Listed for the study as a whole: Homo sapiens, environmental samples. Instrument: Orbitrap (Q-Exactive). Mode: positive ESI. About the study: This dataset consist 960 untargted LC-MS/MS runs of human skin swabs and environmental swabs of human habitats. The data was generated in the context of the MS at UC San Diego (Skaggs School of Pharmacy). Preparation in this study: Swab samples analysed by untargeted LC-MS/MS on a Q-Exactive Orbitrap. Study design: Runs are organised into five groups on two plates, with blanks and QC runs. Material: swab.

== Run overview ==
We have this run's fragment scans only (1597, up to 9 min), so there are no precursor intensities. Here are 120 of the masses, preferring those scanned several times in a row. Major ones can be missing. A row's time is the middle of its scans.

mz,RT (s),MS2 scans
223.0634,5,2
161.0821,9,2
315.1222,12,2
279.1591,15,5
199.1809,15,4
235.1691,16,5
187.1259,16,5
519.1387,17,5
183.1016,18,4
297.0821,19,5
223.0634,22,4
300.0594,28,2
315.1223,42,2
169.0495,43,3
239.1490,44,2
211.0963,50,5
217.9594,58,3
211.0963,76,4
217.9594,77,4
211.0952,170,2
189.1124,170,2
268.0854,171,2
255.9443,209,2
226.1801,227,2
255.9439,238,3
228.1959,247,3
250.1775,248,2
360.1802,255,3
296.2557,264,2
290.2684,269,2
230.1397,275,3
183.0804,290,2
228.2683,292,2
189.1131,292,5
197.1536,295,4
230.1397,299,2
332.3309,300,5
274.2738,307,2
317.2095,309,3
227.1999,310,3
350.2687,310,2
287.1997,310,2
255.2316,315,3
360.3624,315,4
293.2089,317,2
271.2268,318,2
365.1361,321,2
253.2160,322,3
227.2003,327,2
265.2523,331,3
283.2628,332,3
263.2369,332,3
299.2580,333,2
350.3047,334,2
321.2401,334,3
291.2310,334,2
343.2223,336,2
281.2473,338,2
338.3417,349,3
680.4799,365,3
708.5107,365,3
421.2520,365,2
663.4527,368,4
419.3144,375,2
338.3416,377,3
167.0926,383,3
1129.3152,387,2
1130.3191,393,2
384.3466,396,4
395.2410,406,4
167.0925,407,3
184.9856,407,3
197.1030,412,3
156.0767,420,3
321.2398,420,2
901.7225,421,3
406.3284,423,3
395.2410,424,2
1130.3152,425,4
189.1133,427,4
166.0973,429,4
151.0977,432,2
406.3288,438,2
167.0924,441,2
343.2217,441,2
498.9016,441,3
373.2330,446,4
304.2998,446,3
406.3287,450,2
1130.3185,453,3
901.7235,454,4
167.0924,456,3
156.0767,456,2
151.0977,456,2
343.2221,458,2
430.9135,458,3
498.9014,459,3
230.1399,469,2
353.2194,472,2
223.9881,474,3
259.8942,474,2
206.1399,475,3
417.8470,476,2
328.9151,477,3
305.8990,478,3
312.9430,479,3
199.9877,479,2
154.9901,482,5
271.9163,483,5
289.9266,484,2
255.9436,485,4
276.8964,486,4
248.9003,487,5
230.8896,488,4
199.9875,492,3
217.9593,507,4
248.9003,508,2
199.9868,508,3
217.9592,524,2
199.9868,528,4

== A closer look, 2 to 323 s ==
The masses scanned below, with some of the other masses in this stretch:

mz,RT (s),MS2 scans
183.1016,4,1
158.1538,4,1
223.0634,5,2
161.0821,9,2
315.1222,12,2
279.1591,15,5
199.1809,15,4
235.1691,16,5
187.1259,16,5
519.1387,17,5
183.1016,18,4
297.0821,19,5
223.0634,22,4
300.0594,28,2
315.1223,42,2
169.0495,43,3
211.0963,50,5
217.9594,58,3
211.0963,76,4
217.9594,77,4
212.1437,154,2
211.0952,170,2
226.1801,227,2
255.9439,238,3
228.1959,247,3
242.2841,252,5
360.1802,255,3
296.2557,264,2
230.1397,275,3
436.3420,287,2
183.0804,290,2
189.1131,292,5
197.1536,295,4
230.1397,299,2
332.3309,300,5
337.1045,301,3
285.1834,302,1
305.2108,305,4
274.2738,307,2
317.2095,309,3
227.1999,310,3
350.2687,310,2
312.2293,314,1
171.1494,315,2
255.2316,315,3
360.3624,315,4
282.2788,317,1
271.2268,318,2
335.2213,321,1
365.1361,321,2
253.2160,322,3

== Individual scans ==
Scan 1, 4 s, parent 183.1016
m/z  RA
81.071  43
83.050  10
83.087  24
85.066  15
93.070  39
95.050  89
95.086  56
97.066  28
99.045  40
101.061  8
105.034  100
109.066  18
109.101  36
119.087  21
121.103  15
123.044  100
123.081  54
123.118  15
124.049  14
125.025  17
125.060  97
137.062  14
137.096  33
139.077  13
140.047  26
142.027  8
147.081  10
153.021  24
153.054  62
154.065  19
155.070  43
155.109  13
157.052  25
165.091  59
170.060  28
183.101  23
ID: Ion C10H15O3+, likely [M+H]+ of C10H14O3; structure open. (p = 0.85).
Peak assignments:
  183.101: precursor
  165.091: C10H13O2+ (loss of H2O)
  155.070: C8H11O3+ (loss of C2H4)
  153.054: C8H9O3+ (loss of C2H6)
  147.081: C10H11O+ (loss of 2 H2O)
  140.047: C7H8O3+•
  139.077: C8H11O2+ (loss of C2H4O)
  137.096: C9H13O+ (loss of CH2O2)
  125.060: C7H9O2+ (loss of C3H6O)
  123.081: C8H11O+ (loss of C2H4O2)
  123.044: C7H7O2+ (loss of C3H8O)
  109.101: C8H13+ (loss of C2H2O3)
  105.034: C7H5O+
  99.045: C5H7O2+ (loss of C5H8O)
  95.086: C7H11+ (loss of C3H4O3)
  95.050: C6H7O+ (loss of C4H8O2)
  93.070: C7H9+ (loss of C3H6O3)
  83.050: C5H7O+

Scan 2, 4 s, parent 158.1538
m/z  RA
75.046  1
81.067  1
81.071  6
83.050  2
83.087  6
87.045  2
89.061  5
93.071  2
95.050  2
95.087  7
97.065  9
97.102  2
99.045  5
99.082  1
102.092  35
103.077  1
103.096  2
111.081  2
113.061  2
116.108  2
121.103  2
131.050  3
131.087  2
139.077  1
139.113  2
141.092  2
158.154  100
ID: The ion is C9H20NO+. (p = 0.96).
Peak assignments:
  158.154: precursor
  102.092: C5H12NO+ (loss of C4H8)
  97.102: C7H13+ (loss of C2H7NO)
  95.087: C7H11+
  83.050: C5H7O+

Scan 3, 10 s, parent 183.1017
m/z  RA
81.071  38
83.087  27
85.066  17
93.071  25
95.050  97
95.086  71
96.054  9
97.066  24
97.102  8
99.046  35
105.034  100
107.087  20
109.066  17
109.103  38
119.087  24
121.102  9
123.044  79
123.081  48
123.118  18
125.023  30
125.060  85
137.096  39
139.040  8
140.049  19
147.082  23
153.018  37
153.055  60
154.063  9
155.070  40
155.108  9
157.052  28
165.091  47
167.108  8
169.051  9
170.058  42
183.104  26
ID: Ion C10H15O3+, likely [M+H]+ of C10H14O3; structure open. (p = 0.84).
Peak assignments:
  183.104: precursor
  165.091: C10H13O2+ (loss of H2O)
  155.108: C9H15O2+ (loss of CO)
  155.070: C8H11O3+ (loss of C2H4)
  153.055: C8H9O3+ (loss of C2H6)
  139.040: C7H7O3+ (loss of C3H8)
  137.096: C9H13O+ (loss of CH2O2)
  125.060: C7H9O2+ (loss of C3H6O)
  125.023: C6H5O3+ (loss of C4H10)
  123.081: C8H11O+ (loss of C2H4O2)
  123.044: C7H7O2+ (loss of C3H8O)
  121.102: C9H13+ (loss of CH2O3)
  109.066: C7H9O+ (loss of C3H6O2)
  105.034: C7H5O+
  97.102: C7H13+ (loss of C3H2O3)
  95.086: C7H11+ (loss of C3H4O3)
  95.050: C6H7O+ (loss of C4H8O2)
  85.066: C5H9O+ (loss of C5H6O2)
  81.071: C6H9+

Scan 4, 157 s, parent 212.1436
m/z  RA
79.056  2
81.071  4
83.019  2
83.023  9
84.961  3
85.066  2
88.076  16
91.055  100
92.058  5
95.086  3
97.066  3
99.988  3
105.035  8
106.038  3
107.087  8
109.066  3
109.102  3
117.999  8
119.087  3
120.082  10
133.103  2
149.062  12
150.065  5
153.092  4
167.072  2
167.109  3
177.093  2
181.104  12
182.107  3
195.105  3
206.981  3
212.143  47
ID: The ion is C15H18N+. (p = 0.95). Class: Benzene and substituted derivatives.
Peak assignments:
  212.143: precursor
  91.055: C7H7+

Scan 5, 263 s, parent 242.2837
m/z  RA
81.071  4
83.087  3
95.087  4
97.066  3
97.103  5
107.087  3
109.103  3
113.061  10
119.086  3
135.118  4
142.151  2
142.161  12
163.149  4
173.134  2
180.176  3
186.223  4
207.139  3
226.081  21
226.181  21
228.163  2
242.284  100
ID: Ion formula probably C16H36N+.

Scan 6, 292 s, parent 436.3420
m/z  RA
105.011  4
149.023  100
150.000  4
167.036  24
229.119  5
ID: The ion is C26H46NO4+. (p = 0.93). Class: Benzene and substituted derivatives.
Possible structures for C26H42O4 [M+NH4]+ (probability):
  Dinonyl phthalate, CCCCCCCCCOC(=O)c1ccccc1C(=O)OCCCCCCCCC (0.29)
  2-octadecoxycarbonylbenzoic acid, CCCCCCCCCCCCCCCCCCOC(=O)c1ccccc1C(=O)O (0.09)
  Octyl decyl phthalate, CCCCCCCCCCOC(=O)c1ccccc1C(=O)OCCCCCCCC (0.05)
  2-(11-methylheptadecoxycarbonyl)benzoic acid, CCCCCCC(C)CCCCCCCCCCOC(=O)c1ccccc1C(=O)O (0.04)
  something else (0.53)
Peak assignments:
  149.023: C8H5O3+

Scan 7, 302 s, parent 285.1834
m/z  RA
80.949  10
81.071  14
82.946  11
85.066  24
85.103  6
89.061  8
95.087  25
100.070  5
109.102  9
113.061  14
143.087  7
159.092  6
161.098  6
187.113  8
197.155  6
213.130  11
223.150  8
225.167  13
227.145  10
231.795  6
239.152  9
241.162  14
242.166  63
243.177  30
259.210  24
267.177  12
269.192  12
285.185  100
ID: Low-mass fragments fit 109.102 C8H13+, 81.071 C6H9+.

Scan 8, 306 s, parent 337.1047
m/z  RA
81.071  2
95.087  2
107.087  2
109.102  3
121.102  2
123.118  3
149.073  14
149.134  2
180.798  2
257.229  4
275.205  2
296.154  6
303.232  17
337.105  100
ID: Ion formula probably C18H18NaO5+. This scan alone may not settle the call.

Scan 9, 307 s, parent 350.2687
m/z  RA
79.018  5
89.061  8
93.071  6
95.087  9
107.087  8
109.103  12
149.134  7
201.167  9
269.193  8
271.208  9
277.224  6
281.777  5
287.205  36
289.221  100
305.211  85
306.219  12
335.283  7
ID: The ion is C21H36NO3+. This scan alone may not settle the call. Much of the strong signal is not assigned to this ion.

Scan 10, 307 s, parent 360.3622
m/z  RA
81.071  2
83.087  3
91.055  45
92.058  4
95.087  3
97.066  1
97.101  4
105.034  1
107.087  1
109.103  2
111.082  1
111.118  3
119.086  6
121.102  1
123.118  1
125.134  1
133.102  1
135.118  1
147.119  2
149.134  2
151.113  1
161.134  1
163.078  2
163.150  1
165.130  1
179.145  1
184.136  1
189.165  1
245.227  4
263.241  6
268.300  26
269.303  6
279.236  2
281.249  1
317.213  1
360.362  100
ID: [M]+ of C25H46N; a weak lead is Cetalkonium, CCCCCCCCCCCCCCCC[N+](C)(C)Cc1ccccc1 or something close to it. (p = 0.52). Class: Benzene and substituted derivatives. This scan alone may not settle the call.
Peak assignments:
  360.362: precursor
  268.300: C18H38N+ (loss of C7H8)
  245.227: C18H29+
  119.086: C9H11+
  97.101: C7H13+
  91.055: C7H7+
  81.071: C6H9+

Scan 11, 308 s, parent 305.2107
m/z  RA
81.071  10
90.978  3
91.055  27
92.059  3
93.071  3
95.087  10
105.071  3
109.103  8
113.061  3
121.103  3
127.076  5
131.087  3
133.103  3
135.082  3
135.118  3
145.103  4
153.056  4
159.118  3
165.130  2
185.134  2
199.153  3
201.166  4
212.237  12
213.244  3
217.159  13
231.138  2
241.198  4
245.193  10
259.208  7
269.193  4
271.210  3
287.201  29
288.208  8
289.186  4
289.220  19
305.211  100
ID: The ion is C19H29O3+.

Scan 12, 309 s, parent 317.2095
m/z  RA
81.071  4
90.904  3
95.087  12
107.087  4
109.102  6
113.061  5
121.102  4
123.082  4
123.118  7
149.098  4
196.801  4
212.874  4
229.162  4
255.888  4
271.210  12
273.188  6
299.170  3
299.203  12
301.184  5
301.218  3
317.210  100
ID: Low-mass fragments fit 113.061 C6H9O2+, 81.071 C6H9+.

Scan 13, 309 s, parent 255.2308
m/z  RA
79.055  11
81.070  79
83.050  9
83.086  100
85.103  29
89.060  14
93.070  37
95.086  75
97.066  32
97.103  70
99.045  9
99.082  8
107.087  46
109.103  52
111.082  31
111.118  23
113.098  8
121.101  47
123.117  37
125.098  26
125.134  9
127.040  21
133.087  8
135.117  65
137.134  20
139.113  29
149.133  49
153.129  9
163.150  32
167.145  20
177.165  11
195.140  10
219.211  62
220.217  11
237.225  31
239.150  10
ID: The ion is C16H31O2+. This scan alone may not settle the call. (p = 0.96).
Peak assignments:
  219.211: C16H27+ (loss of 2 H2O)
  137.134: C10H17+
  135.117: C10H15+
  123.117: C9H15+
  121.101: C9H13+
  99.045: C5H7O2+
  95.086: C7H11+
  93.070: C7H9+
  83.086: C6H11+
  83.050: C5H7O+
  81.070: C6H9+
  79.055: C6H7+

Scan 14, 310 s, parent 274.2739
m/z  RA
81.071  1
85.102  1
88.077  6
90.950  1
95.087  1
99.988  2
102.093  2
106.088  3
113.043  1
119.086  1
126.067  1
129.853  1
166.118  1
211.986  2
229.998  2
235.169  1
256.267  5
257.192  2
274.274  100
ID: The ion is C16H36NO2+.

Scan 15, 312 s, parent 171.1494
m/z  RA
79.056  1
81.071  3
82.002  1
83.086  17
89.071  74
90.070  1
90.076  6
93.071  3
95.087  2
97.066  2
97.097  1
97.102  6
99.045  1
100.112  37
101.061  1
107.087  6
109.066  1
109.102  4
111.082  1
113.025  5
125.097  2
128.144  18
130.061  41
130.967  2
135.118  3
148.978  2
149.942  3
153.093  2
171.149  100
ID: Ion C9H19N2O+, likely [M+H]+ of C9H18N2O; structure open. (p = 0.89).
Possible structures for C9H18N2O [M+H]+ (probability):
  1-Cyclohexyl-3-ethylurea, CCNC(=O)NC1CCCCC1 (0.12)
  something else (0.88)
Peak assignments:
  171.149: precursor
  128.144: C8H18N+ (loss of HNCO)
  109.102: C8H13+ (loss of CH6N2O)
  107.087: C8H11+
  100.112: C6H14N+ (loss of C3H5NO)
  97.102: C7H13+ (loss of C2H6N2O)
  89.071: C3H9N2O+ (loss of C6H10)
  83.086: C6H11+ (loss of C3H8N2O)

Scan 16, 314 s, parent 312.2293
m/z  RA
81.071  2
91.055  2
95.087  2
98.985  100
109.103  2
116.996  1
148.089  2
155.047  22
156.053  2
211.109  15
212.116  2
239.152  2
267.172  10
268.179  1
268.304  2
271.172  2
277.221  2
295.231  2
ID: The ion is C16H35KNO2+. This ion alone may not settle the call. (p = 0.91).
Peak assignments:
  267.172: C14H28KO2+ (loss of C2H7N)
  211.109: C10H20KO2+
  155.047: C6H12KO2+
  98.985: C2H4KO2+

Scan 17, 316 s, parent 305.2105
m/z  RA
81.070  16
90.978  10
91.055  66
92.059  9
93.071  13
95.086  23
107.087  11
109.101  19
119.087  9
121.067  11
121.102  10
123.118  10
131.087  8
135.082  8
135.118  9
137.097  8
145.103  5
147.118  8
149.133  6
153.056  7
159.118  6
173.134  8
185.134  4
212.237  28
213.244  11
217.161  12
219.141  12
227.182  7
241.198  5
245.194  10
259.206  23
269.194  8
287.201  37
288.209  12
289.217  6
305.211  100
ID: The ion is C19H29O3+. (p = 1.00).
Peak assignments:
  305.211: precursor
  288.209: C19H28O2+•
  287.201: C19H27O2+ (loss of H2O)
  259.206: C18H27O+ (loss of CH2O2)
  185.134: C14H17+
  173.134: C13H17+
  159.118: C12H15+
  153.056: C8H9O3+
  149.133: C11H17+
  147.118: C11H15+
  137.097: C9H13O+
  135.118: C10H15+
  135.082: C9H11O+
  121.102: C9H13+
  119.087: C9H11+
  109.101: C8H13+
  95.086: C7H11+
  93.071: C7H9+
  91.055: C7H7+
  81.070: C6H9+

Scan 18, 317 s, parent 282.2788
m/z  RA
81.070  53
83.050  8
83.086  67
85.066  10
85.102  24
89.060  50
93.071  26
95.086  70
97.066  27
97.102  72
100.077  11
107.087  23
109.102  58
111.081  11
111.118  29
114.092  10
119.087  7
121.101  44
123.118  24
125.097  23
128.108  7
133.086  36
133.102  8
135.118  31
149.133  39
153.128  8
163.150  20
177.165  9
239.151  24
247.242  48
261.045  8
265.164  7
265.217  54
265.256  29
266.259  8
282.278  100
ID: The ion is C18H36NO+. (p = 1.00).
Peak assignments:
  282.278: precursor
  247.242: C18H31+ (loss of H2O + NH3)
  153.128: C10H17O+
  149.133: C11H17+
  133.102: C10H13+
  128.108: C7H14NO+
  125.097: C8H13O+
  121.101: C9H13+
  114.092: C6H12NO+
  111.118: C8H15+
  111.081: C7H11O+
  109.102: C8H13+
  97.102: C7H13+
  95.086: C7H11+
  85.102: C6H13+
  85.066: C5H9O+
  83.086: C6H11+
  83.050: C5H7O+
  81.070: C6H9+

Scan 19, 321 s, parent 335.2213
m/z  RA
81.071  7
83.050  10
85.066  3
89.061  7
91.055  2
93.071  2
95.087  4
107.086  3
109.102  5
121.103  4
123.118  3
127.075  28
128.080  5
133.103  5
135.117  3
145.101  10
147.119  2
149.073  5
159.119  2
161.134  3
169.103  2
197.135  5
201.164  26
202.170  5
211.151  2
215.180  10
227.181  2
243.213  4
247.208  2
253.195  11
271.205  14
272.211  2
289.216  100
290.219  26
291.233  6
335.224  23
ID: The ion is C20H31O4+. This ion alone may not settle the call. (p = 0.91).
Peak assignments:
  335.224: precursor
  291.233: C19H31O2+ (loss of CO2)
  289.216: C19H29O2+ (loss of CH2O2)
  271.205: C19H27O+ (loss of CH2O2 + H2O)
  215.180: C16H23+
  201.164: C15H21+
  145.101: C11H13+
  127.075: C7H11O2+
  109.102: C8H13+
  83.050: C5H7O+

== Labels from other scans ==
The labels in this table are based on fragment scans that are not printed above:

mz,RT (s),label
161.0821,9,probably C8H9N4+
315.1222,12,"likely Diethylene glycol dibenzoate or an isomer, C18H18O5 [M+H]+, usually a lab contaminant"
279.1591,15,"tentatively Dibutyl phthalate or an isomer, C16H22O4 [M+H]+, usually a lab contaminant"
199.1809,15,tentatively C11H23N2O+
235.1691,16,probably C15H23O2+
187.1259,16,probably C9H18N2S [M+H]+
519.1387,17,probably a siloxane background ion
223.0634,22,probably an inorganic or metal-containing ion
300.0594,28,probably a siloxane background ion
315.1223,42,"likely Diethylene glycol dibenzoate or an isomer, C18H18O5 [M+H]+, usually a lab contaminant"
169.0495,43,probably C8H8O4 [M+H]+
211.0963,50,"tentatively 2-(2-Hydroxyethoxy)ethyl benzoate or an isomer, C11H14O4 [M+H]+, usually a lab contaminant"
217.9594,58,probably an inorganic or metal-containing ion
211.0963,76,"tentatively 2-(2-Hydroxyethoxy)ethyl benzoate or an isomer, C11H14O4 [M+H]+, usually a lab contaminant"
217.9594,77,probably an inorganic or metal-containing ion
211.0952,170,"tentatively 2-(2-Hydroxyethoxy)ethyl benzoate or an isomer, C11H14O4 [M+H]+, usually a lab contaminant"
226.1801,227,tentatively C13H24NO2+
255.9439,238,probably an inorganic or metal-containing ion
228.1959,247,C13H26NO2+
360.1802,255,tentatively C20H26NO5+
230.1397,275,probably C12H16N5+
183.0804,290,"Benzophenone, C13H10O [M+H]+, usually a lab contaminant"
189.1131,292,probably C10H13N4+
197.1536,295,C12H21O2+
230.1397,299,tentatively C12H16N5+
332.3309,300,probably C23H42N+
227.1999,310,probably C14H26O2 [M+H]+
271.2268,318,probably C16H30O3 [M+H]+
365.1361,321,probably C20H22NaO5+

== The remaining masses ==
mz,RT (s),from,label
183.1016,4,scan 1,probably C10H14O3 [M+H]+
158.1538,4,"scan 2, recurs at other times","C9H20NO+ (perhaps background, or a peak's tail)"
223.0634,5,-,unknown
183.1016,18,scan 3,probably C10H14O3 [M+H]+
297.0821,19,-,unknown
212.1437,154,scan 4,C15H18N+
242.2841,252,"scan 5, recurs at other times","tentatively C16H36N+ (perhaps background, or a peak's tail)"
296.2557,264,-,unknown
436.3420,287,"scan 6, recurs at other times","C26H46NO4+ (perhaps background, or a peak's tail)"
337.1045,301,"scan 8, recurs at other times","tentatively C18H18NaO5+ (perhaps background, or a peak's tail)"
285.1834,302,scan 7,unknown
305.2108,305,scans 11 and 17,probably C19H29O3+
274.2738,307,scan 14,probably C16H36NO2+
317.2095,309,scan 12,unknown
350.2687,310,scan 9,probably C21H36NO3+ (the spectrum may be mixed)
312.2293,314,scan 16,probably C16H35KNO2+
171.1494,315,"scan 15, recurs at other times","probably C9H18N2O [M+H]+ (perhaps background, or a peak's tail)"
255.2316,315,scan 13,probably C16H31O2+
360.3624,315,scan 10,"tentatively Cetalkonium or an isomer, C25H46N [M]+, usually a lab contaminant"
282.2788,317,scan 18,C18H36NO+
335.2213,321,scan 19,probably C20H31O4+
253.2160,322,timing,probably [M+H-H2O]+ of the molecule that gives 271.2268 (C16H30O3)

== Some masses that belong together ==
- At 318 s, 2 masses probably come from one molecule, C16H30O3: 271.2268 [M+H]+ and 253.2160 [M+H-H2O]+.